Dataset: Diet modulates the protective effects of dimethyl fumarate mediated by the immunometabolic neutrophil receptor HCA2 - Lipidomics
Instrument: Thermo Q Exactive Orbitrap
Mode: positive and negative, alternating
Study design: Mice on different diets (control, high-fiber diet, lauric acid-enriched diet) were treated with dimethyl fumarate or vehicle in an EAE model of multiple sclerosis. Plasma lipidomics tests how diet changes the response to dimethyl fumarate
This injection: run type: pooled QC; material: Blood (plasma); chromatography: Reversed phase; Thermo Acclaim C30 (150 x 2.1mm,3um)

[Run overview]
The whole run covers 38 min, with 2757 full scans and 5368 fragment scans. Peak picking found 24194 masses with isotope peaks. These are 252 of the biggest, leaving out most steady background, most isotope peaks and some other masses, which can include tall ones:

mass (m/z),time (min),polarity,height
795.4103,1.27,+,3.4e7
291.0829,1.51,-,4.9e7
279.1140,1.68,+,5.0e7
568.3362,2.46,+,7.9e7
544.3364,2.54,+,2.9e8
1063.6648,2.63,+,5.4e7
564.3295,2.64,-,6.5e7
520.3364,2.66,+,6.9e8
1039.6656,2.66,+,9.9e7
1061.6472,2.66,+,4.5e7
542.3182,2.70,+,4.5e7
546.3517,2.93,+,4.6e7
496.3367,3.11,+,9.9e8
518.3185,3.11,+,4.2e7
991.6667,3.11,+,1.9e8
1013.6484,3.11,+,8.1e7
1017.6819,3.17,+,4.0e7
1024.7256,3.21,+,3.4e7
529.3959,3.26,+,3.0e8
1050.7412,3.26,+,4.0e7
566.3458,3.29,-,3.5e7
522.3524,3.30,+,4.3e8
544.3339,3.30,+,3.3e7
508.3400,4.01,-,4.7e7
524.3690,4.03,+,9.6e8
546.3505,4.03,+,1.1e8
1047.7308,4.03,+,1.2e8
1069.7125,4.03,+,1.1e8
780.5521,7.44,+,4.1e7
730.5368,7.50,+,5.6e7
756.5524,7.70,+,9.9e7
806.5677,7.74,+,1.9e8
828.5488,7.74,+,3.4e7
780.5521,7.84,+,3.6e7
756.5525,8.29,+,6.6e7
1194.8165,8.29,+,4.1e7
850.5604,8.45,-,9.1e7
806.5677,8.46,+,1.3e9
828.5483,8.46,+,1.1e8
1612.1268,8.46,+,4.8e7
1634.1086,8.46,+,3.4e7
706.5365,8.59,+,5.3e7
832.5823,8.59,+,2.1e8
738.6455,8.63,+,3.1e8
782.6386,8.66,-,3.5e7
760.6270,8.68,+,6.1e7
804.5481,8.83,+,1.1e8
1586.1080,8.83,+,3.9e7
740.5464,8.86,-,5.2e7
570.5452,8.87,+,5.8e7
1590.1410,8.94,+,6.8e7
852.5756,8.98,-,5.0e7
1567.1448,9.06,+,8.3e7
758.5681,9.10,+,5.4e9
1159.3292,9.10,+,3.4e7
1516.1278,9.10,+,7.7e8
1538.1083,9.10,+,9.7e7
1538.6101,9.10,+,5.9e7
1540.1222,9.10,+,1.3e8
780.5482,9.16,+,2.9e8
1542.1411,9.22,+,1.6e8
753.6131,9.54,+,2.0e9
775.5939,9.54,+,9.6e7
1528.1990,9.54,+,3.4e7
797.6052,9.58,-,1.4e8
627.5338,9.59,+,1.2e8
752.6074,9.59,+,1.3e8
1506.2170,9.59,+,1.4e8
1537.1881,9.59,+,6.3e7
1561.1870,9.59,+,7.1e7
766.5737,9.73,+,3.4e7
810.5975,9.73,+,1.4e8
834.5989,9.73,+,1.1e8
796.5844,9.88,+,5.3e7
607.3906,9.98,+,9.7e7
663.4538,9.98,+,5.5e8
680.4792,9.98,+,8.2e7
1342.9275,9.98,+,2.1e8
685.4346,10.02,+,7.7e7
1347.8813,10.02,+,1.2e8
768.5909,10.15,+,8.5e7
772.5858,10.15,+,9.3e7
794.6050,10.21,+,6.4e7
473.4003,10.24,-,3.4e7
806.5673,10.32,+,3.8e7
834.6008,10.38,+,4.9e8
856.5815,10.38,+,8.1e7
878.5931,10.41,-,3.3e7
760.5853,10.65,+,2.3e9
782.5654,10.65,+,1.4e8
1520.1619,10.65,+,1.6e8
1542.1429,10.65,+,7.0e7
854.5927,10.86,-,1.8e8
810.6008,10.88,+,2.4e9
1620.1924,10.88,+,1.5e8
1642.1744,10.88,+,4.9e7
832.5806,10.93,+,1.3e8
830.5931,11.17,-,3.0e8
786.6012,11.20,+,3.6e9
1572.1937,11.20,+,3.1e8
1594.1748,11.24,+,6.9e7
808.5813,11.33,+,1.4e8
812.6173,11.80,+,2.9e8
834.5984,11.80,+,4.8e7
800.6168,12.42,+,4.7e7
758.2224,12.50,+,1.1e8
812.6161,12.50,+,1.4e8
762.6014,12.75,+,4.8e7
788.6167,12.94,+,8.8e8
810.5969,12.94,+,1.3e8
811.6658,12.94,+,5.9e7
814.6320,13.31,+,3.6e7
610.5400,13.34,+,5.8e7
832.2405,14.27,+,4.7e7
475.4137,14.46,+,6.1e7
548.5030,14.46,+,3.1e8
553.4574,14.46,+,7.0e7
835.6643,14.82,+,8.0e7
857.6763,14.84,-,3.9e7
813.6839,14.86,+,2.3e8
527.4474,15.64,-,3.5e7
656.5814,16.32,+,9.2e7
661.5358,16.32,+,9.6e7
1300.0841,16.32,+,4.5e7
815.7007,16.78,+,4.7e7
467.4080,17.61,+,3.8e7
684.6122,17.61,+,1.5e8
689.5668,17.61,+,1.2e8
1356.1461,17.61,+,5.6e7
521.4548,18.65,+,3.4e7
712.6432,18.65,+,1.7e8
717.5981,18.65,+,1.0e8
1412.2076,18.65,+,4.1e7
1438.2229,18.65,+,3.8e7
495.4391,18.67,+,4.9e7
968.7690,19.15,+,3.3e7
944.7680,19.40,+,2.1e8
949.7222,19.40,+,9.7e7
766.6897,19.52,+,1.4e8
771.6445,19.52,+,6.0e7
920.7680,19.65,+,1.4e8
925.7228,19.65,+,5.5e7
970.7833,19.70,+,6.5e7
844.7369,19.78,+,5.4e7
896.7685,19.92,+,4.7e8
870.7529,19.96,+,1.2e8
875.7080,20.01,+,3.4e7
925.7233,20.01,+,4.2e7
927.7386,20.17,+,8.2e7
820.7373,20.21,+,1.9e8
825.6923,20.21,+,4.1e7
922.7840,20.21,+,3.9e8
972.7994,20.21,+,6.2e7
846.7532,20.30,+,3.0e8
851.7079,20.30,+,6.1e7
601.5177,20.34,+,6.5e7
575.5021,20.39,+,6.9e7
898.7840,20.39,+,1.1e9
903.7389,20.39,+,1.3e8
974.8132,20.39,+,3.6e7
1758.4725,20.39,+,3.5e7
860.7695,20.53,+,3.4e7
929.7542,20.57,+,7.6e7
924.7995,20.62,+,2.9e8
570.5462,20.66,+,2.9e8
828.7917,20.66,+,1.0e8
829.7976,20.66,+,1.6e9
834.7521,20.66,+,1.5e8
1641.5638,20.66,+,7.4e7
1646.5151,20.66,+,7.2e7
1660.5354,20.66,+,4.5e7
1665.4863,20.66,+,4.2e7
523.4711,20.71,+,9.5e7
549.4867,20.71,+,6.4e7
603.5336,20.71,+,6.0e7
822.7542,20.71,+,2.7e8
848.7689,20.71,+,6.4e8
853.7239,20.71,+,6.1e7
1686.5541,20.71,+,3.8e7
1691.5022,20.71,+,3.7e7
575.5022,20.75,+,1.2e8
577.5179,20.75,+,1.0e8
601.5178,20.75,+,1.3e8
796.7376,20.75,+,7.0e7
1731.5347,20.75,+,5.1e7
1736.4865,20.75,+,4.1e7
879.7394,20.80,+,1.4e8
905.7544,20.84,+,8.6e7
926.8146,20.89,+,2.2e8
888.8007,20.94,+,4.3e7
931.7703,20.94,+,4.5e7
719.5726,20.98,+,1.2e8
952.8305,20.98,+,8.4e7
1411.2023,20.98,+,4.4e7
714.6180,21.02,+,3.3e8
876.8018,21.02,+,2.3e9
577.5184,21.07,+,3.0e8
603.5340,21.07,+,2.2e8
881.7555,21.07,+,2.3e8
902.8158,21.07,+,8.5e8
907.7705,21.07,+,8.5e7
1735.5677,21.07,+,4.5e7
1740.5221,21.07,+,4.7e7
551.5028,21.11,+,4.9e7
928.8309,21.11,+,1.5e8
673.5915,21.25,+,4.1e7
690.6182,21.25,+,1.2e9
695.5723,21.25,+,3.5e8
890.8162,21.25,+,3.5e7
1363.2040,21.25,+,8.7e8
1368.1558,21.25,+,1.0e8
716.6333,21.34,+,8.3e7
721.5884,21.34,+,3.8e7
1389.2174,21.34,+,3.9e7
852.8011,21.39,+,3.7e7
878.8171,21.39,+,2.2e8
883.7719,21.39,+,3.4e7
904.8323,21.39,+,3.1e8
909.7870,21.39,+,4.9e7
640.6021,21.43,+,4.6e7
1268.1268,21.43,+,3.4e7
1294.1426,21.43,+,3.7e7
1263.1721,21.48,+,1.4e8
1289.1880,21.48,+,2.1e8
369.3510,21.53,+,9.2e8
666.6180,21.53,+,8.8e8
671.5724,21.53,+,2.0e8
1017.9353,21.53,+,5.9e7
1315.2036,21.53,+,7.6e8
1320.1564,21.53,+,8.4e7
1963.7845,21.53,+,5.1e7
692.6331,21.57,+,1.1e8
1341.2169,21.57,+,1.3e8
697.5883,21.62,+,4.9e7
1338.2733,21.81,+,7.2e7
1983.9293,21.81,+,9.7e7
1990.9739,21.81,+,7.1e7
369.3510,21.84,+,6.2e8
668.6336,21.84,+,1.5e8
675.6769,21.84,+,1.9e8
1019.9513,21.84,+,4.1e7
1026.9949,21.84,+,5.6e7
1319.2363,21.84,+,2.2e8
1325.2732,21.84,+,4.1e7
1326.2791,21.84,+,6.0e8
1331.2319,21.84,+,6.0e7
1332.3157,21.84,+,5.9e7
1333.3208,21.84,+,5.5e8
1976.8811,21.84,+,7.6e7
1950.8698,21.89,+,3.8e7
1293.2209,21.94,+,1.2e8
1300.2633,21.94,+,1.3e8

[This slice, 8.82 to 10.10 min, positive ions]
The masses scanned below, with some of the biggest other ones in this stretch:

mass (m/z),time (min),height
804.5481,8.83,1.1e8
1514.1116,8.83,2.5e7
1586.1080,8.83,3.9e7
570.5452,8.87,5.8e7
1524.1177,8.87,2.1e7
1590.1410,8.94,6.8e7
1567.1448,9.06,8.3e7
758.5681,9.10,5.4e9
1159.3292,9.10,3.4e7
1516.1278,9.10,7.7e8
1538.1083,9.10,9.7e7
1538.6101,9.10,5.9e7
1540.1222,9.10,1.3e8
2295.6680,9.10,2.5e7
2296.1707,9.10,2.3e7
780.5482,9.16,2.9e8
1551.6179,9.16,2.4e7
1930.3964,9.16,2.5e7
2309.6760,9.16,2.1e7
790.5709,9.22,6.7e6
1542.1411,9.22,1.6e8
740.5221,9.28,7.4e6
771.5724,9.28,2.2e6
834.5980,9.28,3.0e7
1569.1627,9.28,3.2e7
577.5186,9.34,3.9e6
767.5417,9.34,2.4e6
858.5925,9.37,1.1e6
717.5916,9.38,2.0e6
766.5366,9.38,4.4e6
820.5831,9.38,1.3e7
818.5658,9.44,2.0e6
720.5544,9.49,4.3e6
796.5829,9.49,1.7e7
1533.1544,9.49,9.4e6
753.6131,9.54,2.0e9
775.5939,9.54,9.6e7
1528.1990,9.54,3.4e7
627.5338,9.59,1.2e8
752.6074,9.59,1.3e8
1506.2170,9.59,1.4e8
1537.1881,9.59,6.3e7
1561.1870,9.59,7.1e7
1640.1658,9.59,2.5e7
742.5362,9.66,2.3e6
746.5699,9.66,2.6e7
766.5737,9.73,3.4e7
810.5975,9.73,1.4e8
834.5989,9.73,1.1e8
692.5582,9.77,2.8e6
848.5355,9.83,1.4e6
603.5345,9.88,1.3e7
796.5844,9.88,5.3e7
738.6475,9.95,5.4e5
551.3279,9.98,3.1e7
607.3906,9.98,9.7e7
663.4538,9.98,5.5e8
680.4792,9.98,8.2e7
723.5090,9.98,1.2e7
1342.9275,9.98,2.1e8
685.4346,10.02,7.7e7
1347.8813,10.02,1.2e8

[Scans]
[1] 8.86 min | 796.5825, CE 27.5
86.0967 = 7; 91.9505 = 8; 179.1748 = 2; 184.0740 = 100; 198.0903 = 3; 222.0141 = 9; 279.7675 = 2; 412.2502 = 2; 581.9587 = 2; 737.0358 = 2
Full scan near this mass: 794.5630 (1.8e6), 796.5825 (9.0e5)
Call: The ion is best explained as C45H83NO8P+.

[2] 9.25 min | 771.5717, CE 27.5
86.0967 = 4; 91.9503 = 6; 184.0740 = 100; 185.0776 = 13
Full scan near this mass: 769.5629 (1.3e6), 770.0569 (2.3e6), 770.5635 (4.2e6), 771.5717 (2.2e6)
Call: Likely the lipid PC 34:4 (C42H76NO8P, [M+NH4]+).

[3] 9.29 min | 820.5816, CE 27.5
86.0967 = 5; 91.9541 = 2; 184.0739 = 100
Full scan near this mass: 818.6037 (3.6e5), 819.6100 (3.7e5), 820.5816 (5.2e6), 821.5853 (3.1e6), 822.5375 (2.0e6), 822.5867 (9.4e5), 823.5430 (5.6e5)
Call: Fragments: 184.0739 C5H15NO4P+, 86.0967 C5H12N+. The ion is C47H83NO8P+.

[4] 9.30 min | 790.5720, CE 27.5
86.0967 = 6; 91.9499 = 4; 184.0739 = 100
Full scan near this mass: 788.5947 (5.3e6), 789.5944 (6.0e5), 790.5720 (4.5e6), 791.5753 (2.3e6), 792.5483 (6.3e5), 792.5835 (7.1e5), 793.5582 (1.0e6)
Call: Peaks explained: 184.0739 C5H15NO4P+, 86.0967 C5H12N+. Lipid PC O-38:7 (C46H80NO7P, [M+H]+); chains and positions are not fixed.

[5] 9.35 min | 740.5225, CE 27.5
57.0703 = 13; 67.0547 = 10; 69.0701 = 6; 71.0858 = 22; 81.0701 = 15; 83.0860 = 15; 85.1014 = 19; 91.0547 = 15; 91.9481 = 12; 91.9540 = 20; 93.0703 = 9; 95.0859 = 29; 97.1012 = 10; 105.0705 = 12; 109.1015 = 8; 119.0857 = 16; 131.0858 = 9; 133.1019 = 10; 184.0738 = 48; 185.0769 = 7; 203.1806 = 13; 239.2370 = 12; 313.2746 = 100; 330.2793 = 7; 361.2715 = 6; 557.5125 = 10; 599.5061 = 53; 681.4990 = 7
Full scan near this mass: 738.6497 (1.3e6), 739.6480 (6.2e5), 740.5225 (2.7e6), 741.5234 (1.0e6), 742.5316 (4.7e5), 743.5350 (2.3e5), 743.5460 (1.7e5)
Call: The ion is C41H75NO8P+.

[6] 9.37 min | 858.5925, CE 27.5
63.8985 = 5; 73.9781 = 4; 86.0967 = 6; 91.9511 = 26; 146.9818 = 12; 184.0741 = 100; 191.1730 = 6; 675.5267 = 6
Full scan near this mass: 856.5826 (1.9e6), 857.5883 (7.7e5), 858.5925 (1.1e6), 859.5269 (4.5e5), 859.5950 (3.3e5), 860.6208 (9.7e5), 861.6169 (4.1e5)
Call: Ion C50H85NO8P+, likely [M+H]+ of C50H84NO8P; structure open. A better scan would help confirm this.

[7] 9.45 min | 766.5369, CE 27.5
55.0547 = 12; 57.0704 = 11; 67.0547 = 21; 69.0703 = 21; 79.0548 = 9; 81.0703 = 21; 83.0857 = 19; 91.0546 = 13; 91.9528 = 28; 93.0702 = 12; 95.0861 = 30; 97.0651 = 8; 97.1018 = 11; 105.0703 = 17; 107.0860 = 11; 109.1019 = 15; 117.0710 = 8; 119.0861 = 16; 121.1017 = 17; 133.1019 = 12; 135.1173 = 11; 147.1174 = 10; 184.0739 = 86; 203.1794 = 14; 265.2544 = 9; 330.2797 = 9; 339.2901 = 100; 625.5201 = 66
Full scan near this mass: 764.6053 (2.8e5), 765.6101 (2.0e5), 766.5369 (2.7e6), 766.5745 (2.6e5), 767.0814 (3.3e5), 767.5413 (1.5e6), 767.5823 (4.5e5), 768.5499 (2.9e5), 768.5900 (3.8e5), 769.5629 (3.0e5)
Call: The ion is C43H77NO8P+.

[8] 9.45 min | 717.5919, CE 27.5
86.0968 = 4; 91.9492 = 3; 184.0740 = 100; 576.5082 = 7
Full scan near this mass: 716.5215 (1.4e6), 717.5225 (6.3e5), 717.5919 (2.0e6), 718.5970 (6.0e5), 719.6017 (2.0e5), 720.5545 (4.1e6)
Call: Fragments are those of a sphingomyelin. Mass fits SM 35:1;O2, C40H81N2O6P, as [M+H]+.

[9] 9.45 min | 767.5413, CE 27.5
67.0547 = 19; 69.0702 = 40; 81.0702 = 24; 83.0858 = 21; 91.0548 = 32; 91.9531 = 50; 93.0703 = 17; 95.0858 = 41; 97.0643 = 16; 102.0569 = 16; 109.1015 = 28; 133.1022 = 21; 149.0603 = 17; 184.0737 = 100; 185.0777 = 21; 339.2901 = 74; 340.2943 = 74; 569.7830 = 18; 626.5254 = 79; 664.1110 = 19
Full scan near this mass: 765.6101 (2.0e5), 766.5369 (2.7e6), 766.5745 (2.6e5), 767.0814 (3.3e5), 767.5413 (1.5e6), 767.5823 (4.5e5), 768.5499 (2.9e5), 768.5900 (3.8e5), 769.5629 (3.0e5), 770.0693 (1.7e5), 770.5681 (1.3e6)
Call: The ion is C43H77NO8P+. The selected precursor is its M+1 isotope peak.

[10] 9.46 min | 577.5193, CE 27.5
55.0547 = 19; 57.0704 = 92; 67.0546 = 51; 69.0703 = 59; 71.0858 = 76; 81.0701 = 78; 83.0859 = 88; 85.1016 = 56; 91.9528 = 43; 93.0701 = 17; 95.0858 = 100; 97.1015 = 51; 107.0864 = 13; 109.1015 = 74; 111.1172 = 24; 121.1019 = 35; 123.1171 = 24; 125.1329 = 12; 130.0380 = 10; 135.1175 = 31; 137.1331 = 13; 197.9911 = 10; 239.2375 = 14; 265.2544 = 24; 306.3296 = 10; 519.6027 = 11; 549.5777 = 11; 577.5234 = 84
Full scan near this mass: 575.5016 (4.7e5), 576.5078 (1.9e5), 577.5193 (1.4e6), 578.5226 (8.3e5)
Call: Best ion formula, uncertain: C37H69O4+.

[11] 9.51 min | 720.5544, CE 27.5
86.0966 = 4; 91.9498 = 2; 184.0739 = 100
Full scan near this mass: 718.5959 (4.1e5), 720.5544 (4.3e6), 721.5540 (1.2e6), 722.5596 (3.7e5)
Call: The ion is C39H79NO8P+.

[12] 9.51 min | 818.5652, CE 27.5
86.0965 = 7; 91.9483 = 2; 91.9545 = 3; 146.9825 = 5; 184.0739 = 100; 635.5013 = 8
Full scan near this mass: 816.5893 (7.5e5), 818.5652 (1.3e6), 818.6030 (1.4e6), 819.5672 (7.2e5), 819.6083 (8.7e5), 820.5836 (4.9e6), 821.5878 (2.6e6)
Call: Assigned ions: 146.9825 C2H5NaO4P+, 86.0965 C5H12N+. The ion is C45H82NNaO8P+. Likely class: Glycerophospholipids.

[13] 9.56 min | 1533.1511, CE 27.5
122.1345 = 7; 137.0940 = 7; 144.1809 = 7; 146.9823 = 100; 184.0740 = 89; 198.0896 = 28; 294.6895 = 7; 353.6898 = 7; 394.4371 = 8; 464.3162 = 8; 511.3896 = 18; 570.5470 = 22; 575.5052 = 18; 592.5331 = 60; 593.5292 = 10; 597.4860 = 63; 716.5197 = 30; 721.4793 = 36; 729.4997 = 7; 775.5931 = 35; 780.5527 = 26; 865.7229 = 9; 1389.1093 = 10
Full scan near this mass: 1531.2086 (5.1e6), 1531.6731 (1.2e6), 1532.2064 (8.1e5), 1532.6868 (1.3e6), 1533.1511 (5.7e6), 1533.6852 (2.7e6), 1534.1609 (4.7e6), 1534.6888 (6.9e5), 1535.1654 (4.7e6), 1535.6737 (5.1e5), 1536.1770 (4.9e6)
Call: Best ion formula, uncertain: C84H164N3O16P2+. This ion alone may not settle the call. Much of the strong signal is not assigned to this ion.

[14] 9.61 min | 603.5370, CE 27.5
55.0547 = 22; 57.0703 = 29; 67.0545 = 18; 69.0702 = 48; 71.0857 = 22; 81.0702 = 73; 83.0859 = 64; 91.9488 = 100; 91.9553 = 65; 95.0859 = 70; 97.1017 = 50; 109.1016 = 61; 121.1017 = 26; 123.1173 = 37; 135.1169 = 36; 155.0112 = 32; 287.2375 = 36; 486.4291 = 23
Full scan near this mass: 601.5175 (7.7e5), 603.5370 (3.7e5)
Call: Best ion formula, uncertain: C39H71O4+.

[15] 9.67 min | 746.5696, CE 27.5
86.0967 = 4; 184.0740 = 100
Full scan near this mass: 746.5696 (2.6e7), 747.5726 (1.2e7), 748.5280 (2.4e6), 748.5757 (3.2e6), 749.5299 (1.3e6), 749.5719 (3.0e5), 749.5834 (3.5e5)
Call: Ion C41H81NO8P+, likely [M+H]+ of C41H80NO8P; structure open.

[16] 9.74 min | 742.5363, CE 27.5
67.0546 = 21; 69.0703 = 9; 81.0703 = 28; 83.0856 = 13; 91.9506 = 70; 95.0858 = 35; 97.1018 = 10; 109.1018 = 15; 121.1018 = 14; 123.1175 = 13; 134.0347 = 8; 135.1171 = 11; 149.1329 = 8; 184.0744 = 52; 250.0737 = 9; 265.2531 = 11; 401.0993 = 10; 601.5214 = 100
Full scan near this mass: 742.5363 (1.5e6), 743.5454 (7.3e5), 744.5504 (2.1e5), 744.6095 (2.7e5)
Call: The ion is C41H77NO8P+.

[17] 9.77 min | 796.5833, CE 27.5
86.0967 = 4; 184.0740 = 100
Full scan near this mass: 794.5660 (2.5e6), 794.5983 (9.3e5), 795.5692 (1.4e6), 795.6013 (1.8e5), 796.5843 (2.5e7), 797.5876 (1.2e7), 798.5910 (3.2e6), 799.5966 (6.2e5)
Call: Fragment formulas: 184.0740 C5H15NO4P+, 86.0967 C5H12N+. The ion is C45H83NO8P+.

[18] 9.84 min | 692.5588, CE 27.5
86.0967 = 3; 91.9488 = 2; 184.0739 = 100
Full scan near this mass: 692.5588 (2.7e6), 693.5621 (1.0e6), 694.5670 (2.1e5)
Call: Lipid PC O-30:0 (C38H78NO7P, [M+H]+); chains and positions are not fixed.

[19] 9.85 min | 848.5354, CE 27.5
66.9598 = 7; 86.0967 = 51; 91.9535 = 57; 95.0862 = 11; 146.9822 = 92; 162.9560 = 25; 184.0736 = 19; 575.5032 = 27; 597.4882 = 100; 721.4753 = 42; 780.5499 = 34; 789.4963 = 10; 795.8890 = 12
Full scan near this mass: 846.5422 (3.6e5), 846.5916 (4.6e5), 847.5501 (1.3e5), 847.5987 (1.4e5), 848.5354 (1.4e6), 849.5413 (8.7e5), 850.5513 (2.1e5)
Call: No annotation.

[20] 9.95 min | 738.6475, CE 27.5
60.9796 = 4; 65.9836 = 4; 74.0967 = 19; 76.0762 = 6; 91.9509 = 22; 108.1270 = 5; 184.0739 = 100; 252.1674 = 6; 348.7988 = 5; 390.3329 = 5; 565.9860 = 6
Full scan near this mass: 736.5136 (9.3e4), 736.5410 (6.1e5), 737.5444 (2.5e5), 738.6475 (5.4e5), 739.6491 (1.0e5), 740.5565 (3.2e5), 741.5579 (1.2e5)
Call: Not annotated.

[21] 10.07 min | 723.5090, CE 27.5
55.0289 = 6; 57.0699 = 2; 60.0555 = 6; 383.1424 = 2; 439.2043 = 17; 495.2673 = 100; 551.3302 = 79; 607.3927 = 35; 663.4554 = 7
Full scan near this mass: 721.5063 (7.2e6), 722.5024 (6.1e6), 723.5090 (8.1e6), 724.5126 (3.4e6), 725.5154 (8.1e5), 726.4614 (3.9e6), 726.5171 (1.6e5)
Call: Formula candidates: C39H71N4O6S+, score 0.09.

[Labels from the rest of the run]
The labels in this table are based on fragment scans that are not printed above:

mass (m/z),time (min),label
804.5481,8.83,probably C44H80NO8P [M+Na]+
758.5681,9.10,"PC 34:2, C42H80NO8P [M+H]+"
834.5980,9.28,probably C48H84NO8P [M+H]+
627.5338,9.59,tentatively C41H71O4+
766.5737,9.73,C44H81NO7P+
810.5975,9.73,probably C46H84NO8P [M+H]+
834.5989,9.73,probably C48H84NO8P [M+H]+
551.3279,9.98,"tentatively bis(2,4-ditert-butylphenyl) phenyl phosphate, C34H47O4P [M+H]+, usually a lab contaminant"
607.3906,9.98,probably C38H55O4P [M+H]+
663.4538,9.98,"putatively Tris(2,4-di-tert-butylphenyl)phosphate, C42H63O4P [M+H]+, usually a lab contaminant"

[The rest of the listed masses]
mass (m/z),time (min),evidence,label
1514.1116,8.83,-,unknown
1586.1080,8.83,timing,probably [2M+Na]+ of the molecule that gives 804.5481 (C44H80NO8P)
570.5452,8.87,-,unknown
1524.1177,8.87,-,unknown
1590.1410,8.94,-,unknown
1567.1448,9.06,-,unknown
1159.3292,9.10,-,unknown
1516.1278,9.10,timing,probably [2M+H]+ of the molecule that gives 758.5681 (PC 34:2)
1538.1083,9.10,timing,probably [2M+Na]+ of the molecule that gives 758.5681 (PC 34:2)
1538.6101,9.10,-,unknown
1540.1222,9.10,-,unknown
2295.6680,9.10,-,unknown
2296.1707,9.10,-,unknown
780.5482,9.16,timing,probably [M+Na]+ of the molecule that gives 758.5681 (PC 34:2)
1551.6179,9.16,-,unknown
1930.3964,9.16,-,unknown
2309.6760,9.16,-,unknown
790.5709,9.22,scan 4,"PC O-38:7, C46H80NO7P [M+H]+"
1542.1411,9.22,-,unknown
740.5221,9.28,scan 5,C41H75NO8P+
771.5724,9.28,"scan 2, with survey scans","probably an isotope peak of 770.5655, and not the ion that its scan alone suggests"
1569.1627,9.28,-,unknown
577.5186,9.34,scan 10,tentatively C37H69O4+
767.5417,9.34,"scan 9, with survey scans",probably an isotope peak of 766.5366
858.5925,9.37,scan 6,probably C50H84NO8P [M+H]+
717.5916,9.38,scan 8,"SM 35:1;O2, C40H81N2O6P [M+H]+"
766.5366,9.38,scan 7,C43H77NO8P+
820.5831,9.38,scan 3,C47H83NO8P+
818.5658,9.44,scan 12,C45H82NNaO8P+
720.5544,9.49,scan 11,C39H79NO8P+
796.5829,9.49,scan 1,C45H83NO8P+
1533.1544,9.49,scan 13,tentatively C84H164N3O16P2+ (the spectrum may be mixed)
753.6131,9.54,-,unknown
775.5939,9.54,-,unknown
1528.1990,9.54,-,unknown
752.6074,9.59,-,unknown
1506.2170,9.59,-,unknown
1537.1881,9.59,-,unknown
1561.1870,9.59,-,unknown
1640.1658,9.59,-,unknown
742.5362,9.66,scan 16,C41H77NO8P+
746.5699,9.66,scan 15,probably C41H80NO8P [M+H]+
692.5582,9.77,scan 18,"PC O-30:0, C38H78NO7P [M+H]+"
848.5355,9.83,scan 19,unknown
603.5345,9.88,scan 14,tentatively C39H71O4+
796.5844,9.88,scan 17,C45H83NO8P+
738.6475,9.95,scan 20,unknown
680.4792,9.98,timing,"probably [M+NH4]+ of the molecule that gives 663.4538 (putatively Tris(2,4-di-tert-butylphenyl)phosphate), usually a lab contaminant"
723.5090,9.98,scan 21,unknown
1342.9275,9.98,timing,"probably [2M+NH4]+ of the molecule that gives 663.4538 (putatively Tris(2,4-di-tert-butylphenyl)phosphate), usually a lab contaminant"
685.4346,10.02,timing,"probably [M+Na]+ of the molecule that gives 663.4538 (putatively Tris(2,4-di-tert-butylphenyl)phosphate), usually a lab contaminant"
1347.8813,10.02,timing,"probably [2M+Na]+ of the molecule that gives 663.4538 (putatively Tris(2,4-di-tert-butylphenyl)phosphate), usually a lab contaminant"

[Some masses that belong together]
- At 8.83 min, 2 masses probably come from one molecule, C44H80NO8P: 804.5481 [M+Na]+ and 1586.1080 [2M+Na]+.
- At 9.10 min, 4 masses probably come from one molecule, PC 34:2 (C42H80NO8P): 758.5681 [M+H]+, 780.5482 [M+Na]+, 1516.1278 [2M+H]+ and 1538.1083 [2M+Na]+.
- At 9.98 min, 5 masses probably come from one molecule, putatively Tris(2,4-di-tert-butylphenyl)phosphate (C42H63O4P), usually a lab contaminant: 663.4538 [M+H]+, 685.4346 [M+Na]+, 680.4792 [M+NH4]+, 1347.8813 [2M+Na]+ and 1342.9275 [2M+NH4]+.